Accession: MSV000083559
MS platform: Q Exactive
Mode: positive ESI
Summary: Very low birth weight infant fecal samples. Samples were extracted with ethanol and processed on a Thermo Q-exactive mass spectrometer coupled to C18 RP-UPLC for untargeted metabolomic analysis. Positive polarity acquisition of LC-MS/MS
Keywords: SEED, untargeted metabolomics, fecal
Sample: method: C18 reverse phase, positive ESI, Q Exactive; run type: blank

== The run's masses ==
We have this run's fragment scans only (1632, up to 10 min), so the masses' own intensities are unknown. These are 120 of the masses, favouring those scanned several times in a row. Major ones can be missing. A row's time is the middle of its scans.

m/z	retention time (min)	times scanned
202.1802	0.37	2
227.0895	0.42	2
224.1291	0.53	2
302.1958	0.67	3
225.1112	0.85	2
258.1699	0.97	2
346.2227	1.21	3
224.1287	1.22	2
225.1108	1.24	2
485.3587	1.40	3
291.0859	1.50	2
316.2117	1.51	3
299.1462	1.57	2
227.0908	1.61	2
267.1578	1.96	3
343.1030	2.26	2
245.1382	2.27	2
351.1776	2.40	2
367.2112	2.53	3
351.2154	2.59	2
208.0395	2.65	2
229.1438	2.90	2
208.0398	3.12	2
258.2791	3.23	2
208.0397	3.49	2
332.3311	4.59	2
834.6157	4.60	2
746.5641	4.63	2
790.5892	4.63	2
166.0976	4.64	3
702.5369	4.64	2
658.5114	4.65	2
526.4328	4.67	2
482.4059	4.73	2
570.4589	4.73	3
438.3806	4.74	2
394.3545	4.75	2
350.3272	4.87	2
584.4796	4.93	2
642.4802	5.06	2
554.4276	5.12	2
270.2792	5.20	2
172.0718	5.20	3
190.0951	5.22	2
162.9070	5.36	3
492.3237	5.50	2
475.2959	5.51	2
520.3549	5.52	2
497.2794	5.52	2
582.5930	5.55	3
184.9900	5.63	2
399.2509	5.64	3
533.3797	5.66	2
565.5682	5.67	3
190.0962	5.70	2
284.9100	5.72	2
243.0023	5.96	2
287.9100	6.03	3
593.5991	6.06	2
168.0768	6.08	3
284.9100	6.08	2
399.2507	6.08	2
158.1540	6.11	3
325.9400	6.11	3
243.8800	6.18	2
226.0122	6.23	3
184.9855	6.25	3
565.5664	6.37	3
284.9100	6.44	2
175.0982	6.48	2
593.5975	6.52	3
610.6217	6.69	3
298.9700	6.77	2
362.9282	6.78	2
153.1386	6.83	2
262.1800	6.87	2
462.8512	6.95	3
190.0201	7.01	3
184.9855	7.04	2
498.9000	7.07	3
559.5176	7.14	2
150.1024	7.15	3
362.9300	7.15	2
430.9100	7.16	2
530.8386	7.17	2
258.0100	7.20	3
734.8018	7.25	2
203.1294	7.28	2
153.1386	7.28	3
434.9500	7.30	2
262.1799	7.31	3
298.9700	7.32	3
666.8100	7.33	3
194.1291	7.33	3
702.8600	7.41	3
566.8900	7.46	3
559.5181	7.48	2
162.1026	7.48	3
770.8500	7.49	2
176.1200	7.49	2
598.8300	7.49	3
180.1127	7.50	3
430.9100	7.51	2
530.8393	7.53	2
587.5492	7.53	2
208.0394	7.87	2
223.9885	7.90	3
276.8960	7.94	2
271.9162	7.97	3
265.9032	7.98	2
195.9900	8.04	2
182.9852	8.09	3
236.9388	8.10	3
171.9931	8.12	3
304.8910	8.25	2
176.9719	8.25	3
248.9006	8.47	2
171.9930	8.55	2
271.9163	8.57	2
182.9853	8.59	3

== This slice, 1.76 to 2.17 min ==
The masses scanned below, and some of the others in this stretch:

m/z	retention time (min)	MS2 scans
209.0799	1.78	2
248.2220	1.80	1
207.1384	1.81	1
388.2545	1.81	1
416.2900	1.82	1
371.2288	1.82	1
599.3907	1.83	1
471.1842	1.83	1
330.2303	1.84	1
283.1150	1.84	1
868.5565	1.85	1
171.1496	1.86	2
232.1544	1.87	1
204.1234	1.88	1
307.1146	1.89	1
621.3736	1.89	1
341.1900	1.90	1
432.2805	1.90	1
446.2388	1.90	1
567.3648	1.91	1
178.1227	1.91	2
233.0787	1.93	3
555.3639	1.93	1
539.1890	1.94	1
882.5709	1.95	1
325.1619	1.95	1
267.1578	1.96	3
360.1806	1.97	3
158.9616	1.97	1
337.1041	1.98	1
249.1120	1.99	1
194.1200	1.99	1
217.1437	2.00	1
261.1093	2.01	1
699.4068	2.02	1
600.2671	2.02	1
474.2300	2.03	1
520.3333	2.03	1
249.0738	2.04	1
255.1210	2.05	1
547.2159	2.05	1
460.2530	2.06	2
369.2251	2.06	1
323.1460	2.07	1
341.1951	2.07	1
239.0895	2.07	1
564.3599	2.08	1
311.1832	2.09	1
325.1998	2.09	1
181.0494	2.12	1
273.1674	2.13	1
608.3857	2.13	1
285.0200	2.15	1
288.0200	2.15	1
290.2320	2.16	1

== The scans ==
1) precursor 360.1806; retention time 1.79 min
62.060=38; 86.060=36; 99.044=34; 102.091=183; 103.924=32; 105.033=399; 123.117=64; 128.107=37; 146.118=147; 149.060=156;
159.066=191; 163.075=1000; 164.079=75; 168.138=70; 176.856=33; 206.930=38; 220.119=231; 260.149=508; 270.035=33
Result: Ion formula probably C20H26NO5+. (p = 0.86). Likely class: Benzene and substituted derivatives.
Assigned peaks:
  105.033: C7H5O+
  123.117: C9H15+
  149.060: C9H9O2+
  159.066: C7H11O4+
  163.075: C10H11O2+
  168.138: C10H18NO+
  220.119: C9H18NO5+
  260.149: C12H22NO5+

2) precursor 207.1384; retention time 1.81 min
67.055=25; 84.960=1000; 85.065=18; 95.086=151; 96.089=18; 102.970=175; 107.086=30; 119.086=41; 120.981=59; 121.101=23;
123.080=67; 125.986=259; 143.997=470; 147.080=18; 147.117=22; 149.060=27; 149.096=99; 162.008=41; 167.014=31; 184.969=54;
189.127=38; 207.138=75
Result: Composition C13H19O2+; not identified further. This scan alone may not settle the call. Some main peaks are unassigned, so the spectrum may be mixed.

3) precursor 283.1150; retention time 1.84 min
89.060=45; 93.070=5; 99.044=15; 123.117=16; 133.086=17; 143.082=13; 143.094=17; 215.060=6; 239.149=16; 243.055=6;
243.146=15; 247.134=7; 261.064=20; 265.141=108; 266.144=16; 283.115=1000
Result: Low-mass fragments fit 143.082 C6H11N2O2+, 133.086 C6H13O3+, 123.117 C9H15+, 89.060 C4H9O2+. No confident formula. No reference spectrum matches.

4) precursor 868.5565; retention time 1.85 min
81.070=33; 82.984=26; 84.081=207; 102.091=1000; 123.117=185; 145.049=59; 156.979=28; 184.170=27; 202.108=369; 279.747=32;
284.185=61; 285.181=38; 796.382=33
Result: Low-mass fragments fit 123.117 C9H15+, 84.081 C5H10N+. No confident formula. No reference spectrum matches.

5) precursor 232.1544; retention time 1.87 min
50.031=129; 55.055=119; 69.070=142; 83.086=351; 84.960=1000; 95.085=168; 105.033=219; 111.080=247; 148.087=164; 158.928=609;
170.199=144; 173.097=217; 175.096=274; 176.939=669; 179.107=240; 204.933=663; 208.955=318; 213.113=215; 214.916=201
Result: Ion formula probably C11H22NO4+. Some main peaks are unassigned, so the spectrum may be mixed.

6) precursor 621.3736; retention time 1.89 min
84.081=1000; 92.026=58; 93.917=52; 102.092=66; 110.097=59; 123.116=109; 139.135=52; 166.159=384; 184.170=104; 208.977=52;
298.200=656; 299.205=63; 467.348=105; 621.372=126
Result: Low-mass fragments fit 166.159 C11H20N+, 123.116 C9H15+, 110.097 C7H12N+, 102.092 C5H12NO+, 84.081 C5H10N+. No confident formula. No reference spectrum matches.

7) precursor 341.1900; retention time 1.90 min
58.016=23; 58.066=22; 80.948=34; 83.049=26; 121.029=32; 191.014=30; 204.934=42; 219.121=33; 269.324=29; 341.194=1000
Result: Ion formula probably C16H26N3O5+. What was isolated is the M+1 isotope of that ion. (p = 0.60)

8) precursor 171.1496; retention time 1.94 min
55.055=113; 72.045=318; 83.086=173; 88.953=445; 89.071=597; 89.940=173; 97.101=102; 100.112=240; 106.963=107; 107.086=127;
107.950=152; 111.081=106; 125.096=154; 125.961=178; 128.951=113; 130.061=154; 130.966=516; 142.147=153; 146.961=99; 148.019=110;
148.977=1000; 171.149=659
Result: Ion C9H19N2O+, likely [M+H]+ of C9H18N2O; structure open. Some main peaks are unassigned, so the spectrum may be mixed.

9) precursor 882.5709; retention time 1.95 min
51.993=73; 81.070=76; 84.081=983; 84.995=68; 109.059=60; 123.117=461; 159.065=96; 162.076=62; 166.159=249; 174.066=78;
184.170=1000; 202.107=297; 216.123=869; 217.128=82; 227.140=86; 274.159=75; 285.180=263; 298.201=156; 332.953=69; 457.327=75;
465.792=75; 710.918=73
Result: Low-mass fragments fit 166.159 C11H20N+, 123.117 C9H15+, 84.081 C5H10N+, 81.070 C6H9+. No confident formula. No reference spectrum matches.

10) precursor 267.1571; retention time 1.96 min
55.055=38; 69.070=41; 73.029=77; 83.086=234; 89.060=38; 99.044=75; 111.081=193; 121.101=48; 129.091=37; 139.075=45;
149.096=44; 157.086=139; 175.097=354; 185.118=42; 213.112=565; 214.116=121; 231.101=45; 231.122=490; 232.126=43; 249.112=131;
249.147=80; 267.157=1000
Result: Ion C13H24NaO4+, likely [M+Na]+ of C13H24O4; structure open.

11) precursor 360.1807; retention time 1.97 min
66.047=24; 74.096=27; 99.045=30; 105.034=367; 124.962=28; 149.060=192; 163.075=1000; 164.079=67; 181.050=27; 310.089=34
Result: [M+NH4]+ of C20H22O5; best candidate, uncertain: Di(propylene glycol) dibenzoate, CC(COCC(C)OC(=O)c1ccccc1)OC(=O)c1ccccc1. (p = 0.61). Likely class: Benzene and substituted derivatives.
Structure candidates for C20H22O5 [M+NH4]+, most likely first:
  Di(propylene glycol) dibenzoate, CC(COCC(C)OC(=O)c1ccccc1)OC(=O)c1ccccc1: 0.61
  2-(2-benzoyloxypropoxy)propyl benzoate, CC(COC(=O)c1ccccc1)OCC(C)OC(=O)c1ccccc1: 0.14
  2-(1-benzoyloxypropan-2-yloxy)propyl benzoate, CC(COC(=O)c1ccccc1)OC(C)COC(=O)c1ccccc1: 0.06
  3-(3-benzoyloxypropoxy)propyl benzoate, O=C(OCCCOCCCOC(=O)c1ccccc1)c1ccccc1: 0.04
  other: 0.15
Assigned peaks:
  105.034: C7H5O+
  149.060: C9H9O2+
  163.075: C10H11O2+

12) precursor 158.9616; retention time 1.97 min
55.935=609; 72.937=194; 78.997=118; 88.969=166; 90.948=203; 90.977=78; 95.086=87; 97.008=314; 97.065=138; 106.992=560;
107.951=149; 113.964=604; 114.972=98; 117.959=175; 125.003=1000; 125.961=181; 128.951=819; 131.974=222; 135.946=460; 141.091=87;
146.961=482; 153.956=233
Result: Likely salt cluster ion. (p = 0.80)

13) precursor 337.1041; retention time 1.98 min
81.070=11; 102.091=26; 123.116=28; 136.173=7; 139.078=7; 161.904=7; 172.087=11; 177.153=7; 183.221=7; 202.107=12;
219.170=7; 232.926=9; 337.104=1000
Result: Composition C18H18NaO5+; not identified further. Another ion of the same compound would help confirm this.

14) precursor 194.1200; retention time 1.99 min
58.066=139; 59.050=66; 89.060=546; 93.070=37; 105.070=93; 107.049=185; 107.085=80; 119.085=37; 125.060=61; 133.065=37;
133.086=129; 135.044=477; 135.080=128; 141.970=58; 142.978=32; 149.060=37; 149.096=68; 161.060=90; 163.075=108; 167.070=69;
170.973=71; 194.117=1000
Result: Ion C11H16NO2+, likely [M+H]+ of C11H15NO2; structure open. (p = 0.83).
Assigned peaks:
  58.066: C3H8N+
  59.050: C3H7O+
  93.070: C7H9+
  105.070: C8H9+
  107.049: C7H7O+
  107.085: C8H11+
  119.085: C9H11+
  125.060: C7H9O2+
  133.065: C9H9O+
  135.044: C8H7O2+
  135.080: C9H11O+
  149.060: C9H9O2+
  149.096: C10H13O+
  163.075: C10H11O2+
  194.117: precursor

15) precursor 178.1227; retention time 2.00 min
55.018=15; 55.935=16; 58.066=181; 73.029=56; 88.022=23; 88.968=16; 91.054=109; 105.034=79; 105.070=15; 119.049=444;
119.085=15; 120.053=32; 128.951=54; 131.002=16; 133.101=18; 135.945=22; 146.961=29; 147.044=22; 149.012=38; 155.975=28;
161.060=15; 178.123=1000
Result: Ion C11H16NO+, likely [M]+ of C11H16NO; structure open. (p = 0.83).
Structure candidates for C11H16NO [M]+, most likely first:
  trimethyl(phenacyl)azanium, C[N+](C)(C)CC(=O)c1ccccc1: 0.52
  other: 0.48
Assigned peaks:
  58.066: C3H8N+
  91.054: C7H7+
  105.034: C7H5O+
  119.049: C8H7O+
  178.123: precursor

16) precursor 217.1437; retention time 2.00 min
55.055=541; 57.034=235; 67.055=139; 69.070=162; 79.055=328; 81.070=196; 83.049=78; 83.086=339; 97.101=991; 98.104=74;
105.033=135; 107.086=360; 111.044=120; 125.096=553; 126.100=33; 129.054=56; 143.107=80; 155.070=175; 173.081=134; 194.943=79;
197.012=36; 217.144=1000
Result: Tentatively the lipid MG 8:0;O (C11H22O5, [M+H-H2O]+). (p = 0.78).
Assigned peaks:
  55.055: C4H7+
  57.034: C3H5O+
  67.055: C5H7+
  69.070: C5H9+
  79.055: C6H7+
  81.070: C6H9+
  83.049: C5H7O+
  83.086: C6H11+
  97.101: C7H13+
  105.033: C7H5O+
  107.086: C8H11+
  111.044: C6H7O2+
  125.096: C8H13O+
  129.054: C6H9O3+
  143.107: C8H15O2+
  155.070: C8H11O3+
  173.081: C8H13O4+
  217.144: precursor

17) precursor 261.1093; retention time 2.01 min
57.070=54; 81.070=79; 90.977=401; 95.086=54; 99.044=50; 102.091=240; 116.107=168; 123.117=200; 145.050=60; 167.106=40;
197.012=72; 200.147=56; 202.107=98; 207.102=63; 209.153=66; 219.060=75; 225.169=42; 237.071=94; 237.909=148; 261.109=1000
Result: Low-mass fragments fit 123.117 C9H15+, 99.044 C5H7O2+, 95.086 C7H11+, 81.070 C6H9+, 57.070 C4H9+. No confident formula. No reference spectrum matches.

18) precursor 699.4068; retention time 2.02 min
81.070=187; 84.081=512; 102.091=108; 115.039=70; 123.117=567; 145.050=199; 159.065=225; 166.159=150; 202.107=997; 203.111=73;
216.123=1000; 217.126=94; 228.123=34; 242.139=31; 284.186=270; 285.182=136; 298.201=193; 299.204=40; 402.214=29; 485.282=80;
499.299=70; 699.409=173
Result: Ion formula probably C36H55N6O8+. Another ion of the same compound would help confirm this. (p = 0.54).
Assigned peaks:
  81.070: C6H9+
  84.081: C5H10N+
  102.091: C5H12NO+
  115.039: C5H7O3+
  123.117: C9H15+
  145.050: C6H9O4+
  159.065: C7H11O4+
  166.159: C11H20N+
  202.107: C9H16NO4+
  499.299: C25H43N2O8+
  699.409: precursor

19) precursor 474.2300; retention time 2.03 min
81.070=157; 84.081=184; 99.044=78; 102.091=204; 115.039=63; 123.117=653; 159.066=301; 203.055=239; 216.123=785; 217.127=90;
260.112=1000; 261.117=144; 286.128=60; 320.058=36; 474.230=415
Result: Ion formula probably C22H36NO10+. (p = 0.70).
Assigned peaks:
  81.070: C6H9+
  84.081: C5H10N+
  99.044: C5H7O2+
  102.091: C5H12NO+
  115.039: C5H7O3+
  123.117: C9H15+
  159.066: C7H11O4+
  203.055: C8H11O6+
  216.123: C10H18NO4+
  260.112: C11H18NO6+
  286.128: C13H20NO6+
  474.230: precursor

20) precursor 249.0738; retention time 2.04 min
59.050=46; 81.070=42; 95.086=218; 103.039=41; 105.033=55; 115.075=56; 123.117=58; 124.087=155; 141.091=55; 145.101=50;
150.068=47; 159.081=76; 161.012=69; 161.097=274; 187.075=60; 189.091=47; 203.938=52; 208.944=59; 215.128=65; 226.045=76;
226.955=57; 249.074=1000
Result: Ion C11H14NaO5+, likely [M+Na]+ of C11H14O5; structure open. This scan alone may not settle the call. (p = 0.71).
Assigned peaks:
  59.050: C3H7O+
  81.070: C6H9+
  95.086: C7H11+
  103.039: C4H7O3+
  105.033: C7H5O+
  115.075: C6H11O2+
  141.091: C8H13O2+
  150.068: C9H10O2+•
  249.074: precursor

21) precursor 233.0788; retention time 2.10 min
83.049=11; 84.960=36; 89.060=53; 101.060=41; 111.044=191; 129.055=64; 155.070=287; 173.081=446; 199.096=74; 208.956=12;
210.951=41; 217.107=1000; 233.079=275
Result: Composition C11H14NaO4+; not identified further. Another ion of the same compound would help confirm this.

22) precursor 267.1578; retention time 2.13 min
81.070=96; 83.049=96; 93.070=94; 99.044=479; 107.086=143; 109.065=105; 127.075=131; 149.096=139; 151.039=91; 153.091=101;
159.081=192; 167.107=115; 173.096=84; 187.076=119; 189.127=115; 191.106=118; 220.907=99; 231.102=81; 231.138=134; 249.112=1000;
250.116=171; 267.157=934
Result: Low-mass fragments fit 107.086 C8H11+, 93.070 C7H9+, 81.070 C6H9+. No confident formula. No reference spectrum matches.

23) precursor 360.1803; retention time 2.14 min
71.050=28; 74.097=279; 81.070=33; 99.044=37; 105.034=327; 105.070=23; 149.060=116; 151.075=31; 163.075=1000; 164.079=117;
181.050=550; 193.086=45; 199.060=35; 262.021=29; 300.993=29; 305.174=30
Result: Composition C20H26NO5+; not identified further. (p = 1.00). Likely class: Benzene and substituted derivatives.
Assigned peaks:
  105.034: C7H5O+
  149.060: C9H9O2+
  163.075: C10H11O2+
  181.050: C9H9O4+
  193.086: C11H13O3+

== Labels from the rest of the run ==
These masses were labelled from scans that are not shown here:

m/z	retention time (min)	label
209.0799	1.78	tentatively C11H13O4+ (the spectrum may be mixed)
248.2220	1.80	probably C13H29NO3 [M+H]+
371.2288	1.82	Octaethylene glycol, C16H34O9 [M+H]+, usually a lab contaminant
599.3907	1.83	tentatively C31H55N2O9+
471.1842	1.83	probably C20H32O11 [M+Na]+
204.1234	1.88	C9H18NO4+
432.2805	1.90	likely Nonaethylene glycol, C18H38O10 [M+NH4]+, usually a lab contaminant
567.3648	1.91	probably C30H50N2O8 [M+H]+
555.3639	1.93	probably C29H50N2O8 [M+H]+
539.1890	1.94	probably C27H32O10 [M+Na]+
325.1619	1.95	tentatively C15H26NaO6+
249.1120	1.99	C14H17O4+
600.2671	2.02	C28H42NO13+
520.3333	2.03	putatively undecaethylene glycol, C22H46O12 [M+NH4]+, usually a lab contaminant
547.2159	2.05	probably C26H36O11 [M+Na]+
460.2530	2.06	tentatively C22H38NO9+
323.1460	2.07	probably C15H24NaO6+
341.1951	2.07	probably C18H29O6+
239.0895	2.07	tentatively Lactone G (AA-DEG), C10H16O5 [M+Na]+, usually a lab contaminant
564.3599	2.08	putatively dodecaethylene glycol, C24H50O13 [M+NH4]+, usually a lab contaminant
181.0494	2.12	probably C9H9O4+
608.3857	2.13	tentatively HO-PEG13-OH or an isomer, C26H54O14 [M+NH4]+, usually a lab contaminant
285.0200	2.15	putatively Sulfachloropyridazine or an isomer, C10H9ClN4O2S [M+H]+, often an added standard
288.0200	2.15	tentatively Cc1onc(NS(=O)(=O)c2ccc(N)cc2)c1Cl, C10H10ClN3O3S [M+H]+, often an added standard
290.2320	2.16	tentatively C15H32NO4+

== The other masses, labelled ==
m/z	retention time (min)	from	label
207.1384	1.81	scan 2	probably C13H19O2+ (the spectrum may be mixed)
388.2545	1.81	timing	probably [M+NH4]+ of the molecule that gives 371.2288 (Octaethylene glycol), usually a lab contaminant
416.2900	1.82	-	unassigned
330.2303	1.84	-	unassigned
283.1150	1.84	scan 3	unassigned
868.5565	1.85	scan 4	unassigned
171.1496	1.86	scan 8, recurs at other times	probably C9H18N2O [M+H]+ (the spectrum may be mixed) (perhaps background, or a peak's tail)
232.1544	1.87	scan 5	tentatively C11H22NO4+ (the spectrum may be mixed)
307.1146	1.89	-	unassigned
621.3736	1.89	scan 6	unassigned
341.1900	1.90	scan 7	perhaps an isotope peak of C16H26N3O5+
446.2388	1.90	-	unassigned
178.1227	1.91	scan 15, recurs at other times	probably C11H16NO [M]+ (perhaps background, or a peak's tail)
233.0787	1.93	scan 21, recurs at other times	probably C11H14NaO4+ (perhaps background, or a peak's tail)
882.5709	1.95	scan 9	unassigned
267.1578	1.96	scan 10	probably C13H24O4 [M+Na]+
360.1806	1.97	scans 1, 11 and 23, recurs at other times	tentatively Di(propylene glycol) dibenzoate, C20H22O5 [M+NH4]+, usually a lab contaminant (perhaps background, or a peak's tail)
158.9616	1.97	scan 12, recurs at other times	probably a salt cluster ion (perhaps background, or a peak's tail)
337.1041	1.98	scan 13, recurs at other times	probably C18H18NaO5+ (perhaps background, or a peak's tail)
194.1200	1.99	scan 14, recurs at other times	probably C11H15NO2 [M+H]+ (perhaps background, or a peak's tail)
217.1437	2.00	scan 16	tentatively MG 8:0;O, C11H22O5 [M+H-H2O]+
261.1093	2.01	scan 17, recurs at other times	unassigned (perhaps background, or a peak's tail)
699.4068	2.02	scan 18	tentatively C36H55N6O8+
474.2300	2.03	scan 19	tentatively C22H36NO10+
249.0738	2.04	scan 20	probably C11H14O5 [M+Na]+
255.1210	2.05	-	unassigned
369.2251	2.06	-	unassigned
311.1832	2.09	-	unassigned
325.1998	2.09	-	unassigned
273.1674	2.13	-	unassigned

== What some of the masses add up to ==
- At 1.82 min, 2 masses probably come from one molecule, Octaethylene glycol (C16H34O9), usually a lab contaminant: 371.2288 [M+H]+ and 388.2545 [M+NH4]+.